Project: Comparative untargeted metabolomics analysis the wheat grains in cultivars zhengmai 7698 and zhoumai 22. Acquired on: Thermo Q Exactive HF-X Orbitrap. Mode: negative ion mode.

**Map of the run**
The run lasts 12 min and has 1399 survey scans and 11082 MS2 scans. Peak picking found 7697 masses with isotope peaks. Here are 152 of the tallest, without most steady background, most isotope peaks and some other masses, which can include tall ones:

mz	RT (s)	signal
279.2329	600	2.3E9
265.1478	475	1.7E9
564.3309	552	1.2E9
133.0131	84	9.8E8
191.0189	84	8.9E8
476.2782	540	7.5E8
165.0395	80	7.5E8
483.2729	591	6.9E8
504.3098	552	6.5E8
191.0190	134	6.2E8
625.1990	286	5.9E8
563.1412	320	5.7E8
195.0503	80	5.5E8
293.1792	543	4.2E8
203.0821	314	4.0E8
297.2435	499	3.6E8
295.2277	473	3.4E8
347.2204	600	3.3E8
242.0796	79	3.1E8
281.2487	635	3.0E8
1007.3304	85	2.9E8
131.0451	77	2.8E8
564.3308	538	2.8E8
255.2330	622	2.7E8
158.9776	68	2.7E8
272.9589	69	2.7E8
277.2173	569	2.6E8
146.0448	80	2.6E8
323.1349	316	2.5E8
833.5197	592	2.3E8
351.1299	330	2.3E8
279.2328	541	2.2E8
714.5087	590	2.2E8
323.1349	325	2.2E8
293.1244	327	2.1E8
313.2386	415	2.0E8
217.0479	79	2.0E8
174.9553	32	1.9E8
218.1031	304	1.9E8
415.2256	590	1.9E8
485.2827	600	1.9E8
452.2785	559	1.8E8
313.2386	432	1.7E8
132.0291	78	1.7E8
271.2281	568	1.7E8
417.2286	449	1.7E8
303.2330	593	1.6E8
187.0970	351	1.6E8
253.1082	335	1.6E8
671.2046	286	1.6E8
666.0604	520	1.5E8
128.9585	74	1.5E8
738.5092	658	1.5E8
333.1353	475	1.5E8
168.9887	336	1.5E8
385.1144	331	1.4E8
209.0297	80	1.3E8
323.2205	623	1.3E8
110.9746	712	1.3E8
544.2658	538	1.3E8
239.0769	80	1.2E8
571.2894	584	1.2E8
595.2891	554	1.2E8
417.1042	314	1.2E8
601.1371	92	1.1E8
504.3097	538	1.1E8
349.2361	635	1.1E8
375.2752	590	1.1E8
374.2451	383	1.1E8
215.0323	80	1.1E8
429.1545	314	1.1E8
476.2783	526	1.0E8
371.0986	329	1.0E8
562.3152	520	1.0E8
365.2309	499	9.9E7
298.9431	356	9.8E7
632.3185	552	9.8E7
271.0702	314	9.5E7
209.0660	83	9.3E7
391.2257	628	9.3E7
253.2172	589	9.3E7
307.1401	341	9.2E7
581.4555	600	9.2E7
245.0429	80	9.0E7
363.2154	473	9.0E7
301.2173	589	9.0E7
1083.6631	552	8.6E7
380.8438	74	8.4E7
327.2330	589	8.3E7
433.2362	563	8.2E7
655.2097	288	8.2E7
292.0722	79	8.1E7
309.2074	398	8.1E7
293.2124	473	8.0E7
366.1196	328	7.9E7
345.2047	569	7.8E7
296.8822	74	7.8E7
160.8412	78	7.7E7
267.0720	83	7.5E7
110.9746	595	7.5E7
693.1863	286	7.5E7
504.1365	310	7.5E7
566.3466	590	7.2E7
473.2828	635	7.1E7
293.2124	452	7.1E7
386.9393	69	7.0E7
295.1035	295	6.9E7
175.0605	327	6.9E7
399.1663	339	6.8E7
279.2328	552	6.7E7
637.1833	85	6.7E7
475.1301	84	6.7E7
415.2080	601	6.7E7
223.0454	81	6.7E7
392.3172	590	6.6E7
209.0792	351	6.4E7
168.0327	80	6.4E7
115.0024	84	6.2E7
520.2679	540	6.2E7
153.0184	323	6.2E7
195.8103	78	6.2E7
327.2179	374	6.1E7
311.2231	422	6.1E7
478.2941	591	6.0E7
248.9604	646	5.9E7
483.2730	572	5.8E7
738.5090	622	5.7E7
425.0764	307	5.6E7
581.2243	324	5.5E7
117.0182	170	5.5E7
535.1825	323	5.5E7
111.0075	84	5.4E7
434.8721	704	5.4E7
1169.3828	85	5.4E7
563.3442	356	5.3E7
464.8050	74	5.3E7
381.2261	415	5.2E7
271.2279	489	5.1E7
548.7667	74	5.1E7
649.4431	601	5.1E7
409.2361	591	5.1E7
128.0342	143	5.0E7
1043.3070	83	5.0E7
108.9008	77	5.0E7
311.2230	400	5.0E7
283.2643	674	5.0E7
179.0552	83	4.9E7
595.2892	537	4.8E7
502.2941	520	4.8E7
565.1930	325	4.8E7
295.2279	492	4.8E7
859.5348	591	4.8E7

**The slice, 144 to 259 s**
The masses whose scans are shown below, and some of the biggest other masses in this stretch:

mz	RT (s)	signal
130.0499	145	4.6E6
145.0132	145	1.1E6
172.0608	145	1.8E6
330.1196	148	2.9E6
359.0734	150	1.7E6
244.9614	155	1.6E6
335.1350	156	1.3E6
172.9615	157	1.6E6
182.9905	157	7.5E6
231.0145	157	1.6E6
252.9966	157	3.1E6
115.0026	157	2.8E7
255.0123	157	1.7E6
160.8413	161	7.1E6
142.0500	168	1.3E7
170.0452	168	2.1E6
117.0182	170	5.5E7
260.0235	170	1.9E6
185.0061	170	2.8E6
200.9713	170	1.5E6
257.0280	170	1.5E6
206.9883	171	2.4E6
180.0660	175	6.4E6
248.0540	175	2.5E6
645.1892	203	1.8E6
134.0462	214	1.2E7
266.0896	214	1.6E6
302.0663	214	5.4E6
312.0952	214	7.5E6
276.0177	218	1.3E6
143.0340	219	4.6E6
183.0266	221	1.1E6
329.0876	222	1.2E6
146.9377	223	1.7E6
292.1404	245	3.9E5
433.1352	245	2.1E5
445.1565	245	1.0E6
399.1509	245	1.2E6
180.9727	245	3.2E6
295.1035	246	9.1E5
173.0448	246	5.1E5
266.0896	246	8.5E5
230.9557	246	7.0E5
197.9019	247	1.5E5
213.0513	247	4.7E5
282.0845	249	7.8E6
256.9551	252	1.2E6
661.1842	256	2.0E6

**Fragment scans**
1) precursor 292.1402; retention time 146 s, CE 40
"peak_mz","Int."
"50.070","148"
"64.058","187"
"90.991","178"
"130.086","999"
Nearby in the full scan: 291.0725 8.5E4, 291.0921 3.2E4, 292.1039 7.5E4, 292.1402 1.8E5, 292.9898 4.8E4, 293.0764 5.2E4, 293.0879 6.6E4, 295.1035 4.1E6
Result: Ion formula C12H22NO7-; adduct and structure open.
Ranked candidates for C12H23NO7 [M-H]-: CC(C)CC(N)C(=O)OC1C(O)C(O)OC(CO)C1O: 12%; CC(C)CC(N)C(=O)OCC1OC(O)C(O)C(O)C1O: 5%; CCC(C)C(N)C(=O)OC1C(O)C(O)OC(CO)C1O: 4%; something else: 79%
Peak assignments: 130.086 C6H12NO2-

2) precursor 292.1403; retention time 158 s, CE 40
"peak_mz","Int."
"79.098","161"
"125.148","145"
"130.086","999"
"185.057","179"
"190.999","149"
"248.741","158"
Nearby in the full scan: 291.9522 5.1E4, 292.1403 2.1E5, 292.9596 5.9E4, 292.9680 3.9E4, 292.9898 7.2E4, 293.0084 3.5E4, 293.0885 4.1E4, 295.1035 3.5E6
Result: Ion formula C12H22NO7-; adduct and structure open.
Ranked candidates for C12H23NO7 [M-H]-: CC(C)CC(N)C(=O)OC1C(O)C(O)OC(CO)C1O: 8%; CC(C)CC(N)C(=O)OCC1OC(O)C(O)C(O)C1O: 3%; something else: 89%
Peak assignments: 130.086 C6H12NO2-

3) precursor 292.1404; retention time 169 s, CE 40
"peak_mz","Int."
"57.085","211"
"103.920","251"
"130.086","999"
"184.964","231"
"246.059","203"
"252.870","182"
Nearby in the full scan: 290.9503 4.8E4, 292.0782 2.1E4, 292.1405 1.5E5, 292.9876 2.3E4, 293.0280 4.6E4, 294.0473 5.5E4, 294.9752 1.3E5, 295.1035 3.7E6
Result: Tentative composition C12H22NO7-. Some main peaks are unassigned, so the spectrum may be mixed.

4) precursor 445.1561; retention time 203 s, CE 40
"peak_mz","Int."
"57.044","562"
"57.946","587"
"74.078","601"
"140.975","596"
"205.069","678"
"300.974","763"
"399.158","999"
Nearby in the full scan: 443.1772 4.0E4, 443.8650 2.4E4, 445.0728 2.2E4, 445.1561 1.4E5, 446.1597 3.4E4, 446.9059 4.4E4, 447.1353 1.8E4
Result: Tentative composition C16H29O14-. This ion alone may not settle the call. Some main peaks are unassigned, so the spectrum may be mixed.

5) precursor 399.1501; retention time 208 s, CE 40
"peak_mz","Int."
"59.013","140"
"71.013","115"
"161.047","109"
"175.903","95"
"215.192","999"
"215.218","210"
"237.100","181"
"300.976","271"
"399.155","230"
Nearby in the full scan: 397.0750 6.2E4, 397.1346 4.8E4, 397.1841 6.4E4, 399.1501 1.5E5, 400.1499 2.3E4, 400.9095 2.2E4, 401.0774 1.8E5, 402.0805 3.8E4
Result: Ion formula C15H27O12-; adduct and structure open. A better scan would help confirm this. Some main peaks are unassigned, so the spectrum may be mixed.

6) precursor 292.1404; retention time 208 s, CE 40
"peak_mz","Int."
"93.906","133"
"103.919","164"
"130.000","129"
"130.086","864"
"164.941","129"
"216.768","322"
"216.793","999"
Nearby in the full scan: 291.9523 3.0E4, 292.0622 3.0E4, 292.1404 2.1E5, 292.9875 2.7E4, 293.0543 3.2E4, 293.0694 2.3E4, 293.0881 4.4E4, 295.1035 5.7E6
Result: Ion formula C12H22NO7-; adduct and structure open. A better scan would help confirm this. Some main peaks are unassigned, so the spectrum may be mixed.

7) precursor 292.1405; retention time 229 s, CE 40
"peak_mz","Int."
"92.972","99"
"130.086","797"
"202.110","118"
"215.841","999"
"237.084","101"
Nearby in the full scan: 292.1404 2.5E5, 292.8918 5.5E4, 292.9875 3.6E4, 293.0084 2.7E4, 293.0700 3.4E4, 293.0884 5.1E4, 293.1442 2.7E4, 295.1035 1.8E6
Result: Ion formula C12H22NO7-; adduct and structure open. A better scan would help confirm this.

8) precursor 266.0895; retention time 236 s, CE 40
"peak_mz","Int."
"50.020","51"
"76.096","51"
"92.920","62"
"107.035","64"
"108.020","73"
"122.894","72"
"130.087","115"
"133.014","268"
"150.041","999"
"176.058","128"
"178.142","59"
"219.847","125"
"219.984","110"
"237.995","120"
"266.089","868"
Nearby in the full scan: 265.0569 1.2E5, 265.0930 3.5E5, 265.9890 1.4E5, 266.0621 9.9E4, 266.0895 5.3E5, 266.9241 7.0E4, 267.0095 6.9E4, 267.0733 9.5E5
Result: C10H12N5O4-; most likely C10H13N5O4 as [M-H]-. No structure assigned.
Ranked candidates for C10H13N5O4 [M-H]-: 2'-Deoxyguanosine, N=c1nc(O)c2ncn(C3CC(O)C(CO)O3)c2[nH]1: 20%; Nc1nc(=O)c2ncn(C3OC(CO)CC3O)c2[nH]1: 3%; Nc1nc2nn(C3CC(O)C(CO)O3)cc2c(=O)[nH]1: 3%; something else: 74%
Peak assignments: 266.089 C10H12N5O4- precursor; 176.058 C9H8N2O2-•; 150.041 C5H4N5O-; 108.020 C4H2N3O-

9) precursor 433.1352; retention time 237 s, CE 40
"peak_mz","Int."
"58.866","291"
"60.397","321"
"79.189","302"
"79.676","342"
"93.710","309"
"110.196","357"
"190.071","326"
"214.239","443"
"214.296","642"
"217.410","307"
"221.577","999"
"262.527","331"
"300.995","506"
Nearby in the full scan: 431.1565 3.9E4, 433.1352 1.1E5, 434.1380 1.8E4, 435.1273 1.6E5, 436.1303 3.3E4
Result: Tentative composition C18H25O12-. A better scan would help confirm this. Some main peaks are unassigned, so the spectrum may be mixed.

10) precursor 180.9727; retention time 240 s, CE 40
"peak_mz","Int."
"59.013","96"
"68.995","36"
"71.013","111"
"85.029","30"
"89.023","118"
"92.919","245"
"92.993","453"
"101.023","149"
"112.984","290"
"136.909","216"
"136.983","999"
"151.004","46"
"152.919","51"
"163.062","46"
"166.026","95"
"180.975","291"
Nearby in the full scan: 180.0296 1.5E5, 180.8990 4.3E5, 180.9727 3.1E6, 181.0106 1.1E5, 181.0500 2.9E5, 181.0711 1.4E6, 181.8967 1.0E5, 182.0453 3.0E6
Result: Likely inorganic or metal-containing ion.

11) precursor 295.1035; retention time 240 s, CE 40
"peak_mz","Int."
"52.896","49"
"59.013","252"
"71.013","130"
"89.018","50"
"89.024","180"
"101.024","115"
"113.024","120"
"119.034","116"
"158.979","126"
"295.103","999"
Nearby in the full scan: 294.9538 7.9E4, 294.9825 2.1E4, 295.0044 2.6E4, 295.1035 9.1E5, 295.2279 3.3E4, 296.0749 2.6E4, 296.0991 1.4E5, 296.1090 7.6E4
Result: Ion formula C11H19O9-; adduct and structure open.
Peak assignments: 295.103 C11H19O9- precursor; 119.034 C4H7O4-; 113.024 C5H5O3-; 101.024 C4H5O3-; 89.024 C3H5O3-; 71.013 C3H3O2-; 59.013 C2H3O2-

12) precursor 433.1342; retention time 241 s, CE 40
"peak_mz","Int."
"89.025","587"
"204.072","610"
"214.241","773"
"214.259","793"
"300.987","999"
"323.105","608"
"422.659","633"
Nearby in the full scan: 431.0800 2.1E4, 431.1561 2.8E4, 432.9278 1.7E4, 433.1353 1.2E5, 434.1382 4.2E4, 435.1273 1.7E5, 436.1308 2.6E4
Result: Tentative composition C18H25O12-. A better scan would help confirm this. Some main peaks are unassigned, so the spectrum may be mixed.

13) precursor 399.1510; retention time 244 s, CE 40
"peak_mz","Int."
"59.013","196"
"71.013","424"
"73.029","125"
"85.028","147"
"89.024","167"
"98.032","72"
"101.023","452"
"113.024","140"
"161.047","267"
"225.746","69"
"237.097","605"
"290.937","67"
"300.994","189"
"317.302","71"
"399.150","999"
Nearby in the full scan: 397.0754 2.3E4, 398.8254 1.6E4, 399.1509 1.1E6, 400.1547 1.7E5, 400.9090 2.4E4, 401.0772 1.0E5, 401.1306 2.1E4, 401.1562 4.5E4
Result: Ion formula C15H27O12-; adduct and structure open.
Peak assignments: 399.150 C15H27O12- precursor; 237.097 C9H17O7-; 113.024 C5H5O3-; 101.023 C4H5O3-; 89.024 C3H5O3-; 85.028 C4H5O2-; 73.029 C3H5O2-; 71.013 C3H3O2-; 59.013 C2H3O2-

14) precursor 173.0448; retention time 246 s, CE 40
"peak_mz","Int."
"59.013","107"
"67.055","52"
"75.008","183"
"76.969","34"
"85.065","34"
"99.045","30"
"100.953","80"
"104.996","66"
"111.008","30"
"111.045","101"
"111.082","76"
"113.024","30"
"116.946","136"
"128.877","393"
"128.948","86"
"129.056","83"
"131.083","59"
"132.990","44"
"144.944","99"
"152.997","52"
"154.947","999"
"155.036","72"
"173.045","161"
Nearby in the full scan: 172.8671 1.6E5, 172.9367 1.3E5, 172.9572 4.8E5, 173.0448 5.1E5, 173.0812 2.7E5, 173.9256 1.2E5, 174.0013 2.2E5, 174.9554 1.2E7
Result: Tentative composition C7H9O5-. Some main peaks are unassigned, so the spectrum may be mixed. The spectrum may be mixed.

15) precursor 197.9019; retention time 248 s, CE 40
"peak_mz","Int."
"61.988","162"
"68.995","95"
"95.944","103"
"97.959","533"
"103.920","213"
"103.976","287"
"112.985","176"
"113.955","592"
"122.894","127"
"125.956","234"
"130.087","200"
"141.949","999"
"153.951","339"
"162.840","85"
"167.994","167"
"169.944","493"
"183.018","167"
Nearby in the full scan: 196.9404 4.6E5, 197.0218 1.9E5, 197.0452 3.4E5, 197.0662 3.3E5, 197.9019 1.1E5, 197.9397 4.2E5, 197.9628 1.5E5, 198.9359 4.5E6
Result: Likely inorganic or metal-containing ion. The spectrum may be mixed.

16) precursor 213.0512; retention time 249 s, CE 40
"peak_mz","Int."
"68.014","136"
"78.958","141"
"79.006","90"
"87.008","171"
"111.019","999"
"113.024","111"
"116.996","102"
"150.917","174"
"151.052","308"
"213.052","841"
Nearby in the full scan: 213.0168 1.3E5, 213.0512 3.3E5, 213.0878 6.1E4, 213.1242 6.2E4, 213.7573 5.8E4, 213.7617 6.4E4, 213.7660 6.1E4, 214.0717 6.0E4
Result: No confident match or formula. The spectrum may be mixed.

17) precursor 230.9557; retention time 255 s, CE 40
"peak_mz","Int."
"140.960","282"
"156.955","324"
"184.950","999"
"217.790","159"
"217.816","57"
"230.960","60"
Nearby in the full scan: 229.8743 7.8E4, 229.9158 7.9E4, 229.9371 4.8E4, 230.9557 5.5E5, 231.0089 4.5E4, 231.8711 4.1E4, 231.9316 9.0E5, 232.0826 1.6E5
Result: Likely inorganic or metal-containing ion. A better scan would help confirm this.

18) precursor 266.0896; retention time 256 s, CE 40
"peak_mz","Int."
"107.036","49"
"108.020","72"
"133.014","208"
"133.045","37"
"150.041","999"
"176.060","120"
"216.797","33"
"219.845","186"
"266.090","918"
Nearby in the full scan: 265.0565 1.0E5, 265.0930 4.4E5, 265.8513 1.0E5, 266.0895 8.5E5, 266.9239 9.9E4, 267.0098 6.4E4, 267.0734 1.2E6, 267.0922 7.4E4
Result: 2'-Deoxyguanosine, C10H13N5O4, [M-H]-, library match (level 2). SMILES N=c1nc(O)c2ncn(C3CC(O)C(CO)O3)c2[nH]1.
Peak assignments: 266.090 C10H12N5O4- precursor; 150.041 C5H4N5O- from *n1cnc2c(O)nc(=N)[nH]c21; 108.020 C4H2N3O-; 107.036 C4H3N4-

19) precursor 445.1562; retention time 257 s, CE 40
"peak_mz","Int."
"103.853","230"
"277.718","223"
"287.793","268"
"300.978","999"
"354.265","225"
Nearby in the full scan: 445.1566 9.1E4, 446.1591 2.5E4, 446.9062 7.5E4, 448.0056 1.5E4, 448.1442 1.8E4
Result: Tentative composition C16H29O14-. This ion alone may not settle the call. Some main peaks are unassigned, so the spectrum may be mixed.

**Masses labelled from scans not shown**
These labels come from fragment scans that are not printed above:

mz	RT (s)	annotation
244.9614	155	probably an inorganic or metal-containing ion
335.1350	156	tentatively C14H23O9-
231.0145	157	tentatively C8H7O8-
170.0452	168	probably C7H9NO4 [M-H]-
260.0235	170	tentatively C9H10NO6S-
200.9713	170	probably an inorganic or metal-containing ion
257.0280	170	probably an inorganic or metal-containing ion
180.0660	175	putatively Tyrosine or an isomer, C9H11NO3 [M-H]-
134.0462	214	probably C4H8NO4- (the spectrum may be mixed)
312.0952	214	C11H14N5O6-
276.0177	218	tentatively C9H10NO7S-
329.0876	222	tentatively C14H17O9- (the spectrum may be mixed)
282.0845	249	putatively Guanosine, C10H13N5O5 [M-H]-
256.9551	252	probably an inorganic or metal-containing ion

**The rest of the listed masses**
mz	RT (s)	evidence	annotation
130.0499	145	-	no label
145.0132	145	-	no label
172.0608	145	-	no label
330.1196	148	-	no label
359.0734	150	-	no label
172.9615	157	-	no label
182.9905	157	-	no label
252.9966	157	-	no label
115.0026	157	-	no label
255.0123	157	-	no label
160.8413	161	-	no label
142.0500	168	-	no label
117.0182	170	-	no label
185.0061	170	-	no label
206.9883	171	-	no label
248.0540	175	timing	probably [M-H+HCOONa]- of the molecule that gives 180.0660 (putatively Tyrosine or an isomer)
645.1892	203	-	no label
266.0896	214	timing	probably [M-H]- of the molecule that gives 312.0952 (C10H13N5O4)
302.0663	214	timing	probably [M+Cl]- of the molecule that gives 312.0952 (C10H13N5O4)
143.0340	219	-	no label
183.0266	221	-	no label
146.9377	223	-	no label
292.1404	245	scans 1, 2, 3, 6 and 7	C12H22NO7-
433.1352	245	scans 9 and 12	tentatively C18H25O12- (the spectrum may be mixed)
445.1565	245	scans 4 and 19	tentatively C16H29O14- (the spectrum may be mixed)
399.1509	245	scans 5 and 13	probably C15H27O12- (the spectrum may be mixed)
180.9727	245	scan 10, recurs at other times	probably an inorganic or metal-containing ion (perhaps background, or a peak's tail)
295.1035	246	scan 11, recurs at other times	C11H19O9- (perhaps background, or a peak's tail)
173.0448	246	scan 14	tentatively C7H9O5- (the spectrum may be mixed)
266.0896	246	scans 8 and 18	putatively 2'-Deoxyguanosine, C10H13N5O4 [M-H]-
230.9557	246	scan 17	probably an inorganic or metal-containing ion
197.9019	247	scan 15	probably an inorganic or metal-containing ion
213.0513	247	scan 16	no label
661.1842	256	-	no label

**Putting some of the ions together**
- At 175 s, 2 masses probably come from one molecule, putatively Tyrosine or an isomer (C9H11NO3): 180.0660 [M-H]- and 248.0540 [M-H+HCOONa]-.
- At 214 s, 3 masses probably come from one molecule, C10H13N5O4: 312.0952 [M+HCOO]-, 266.0896 [M-H]- and 302.0663 [M+Cl]-.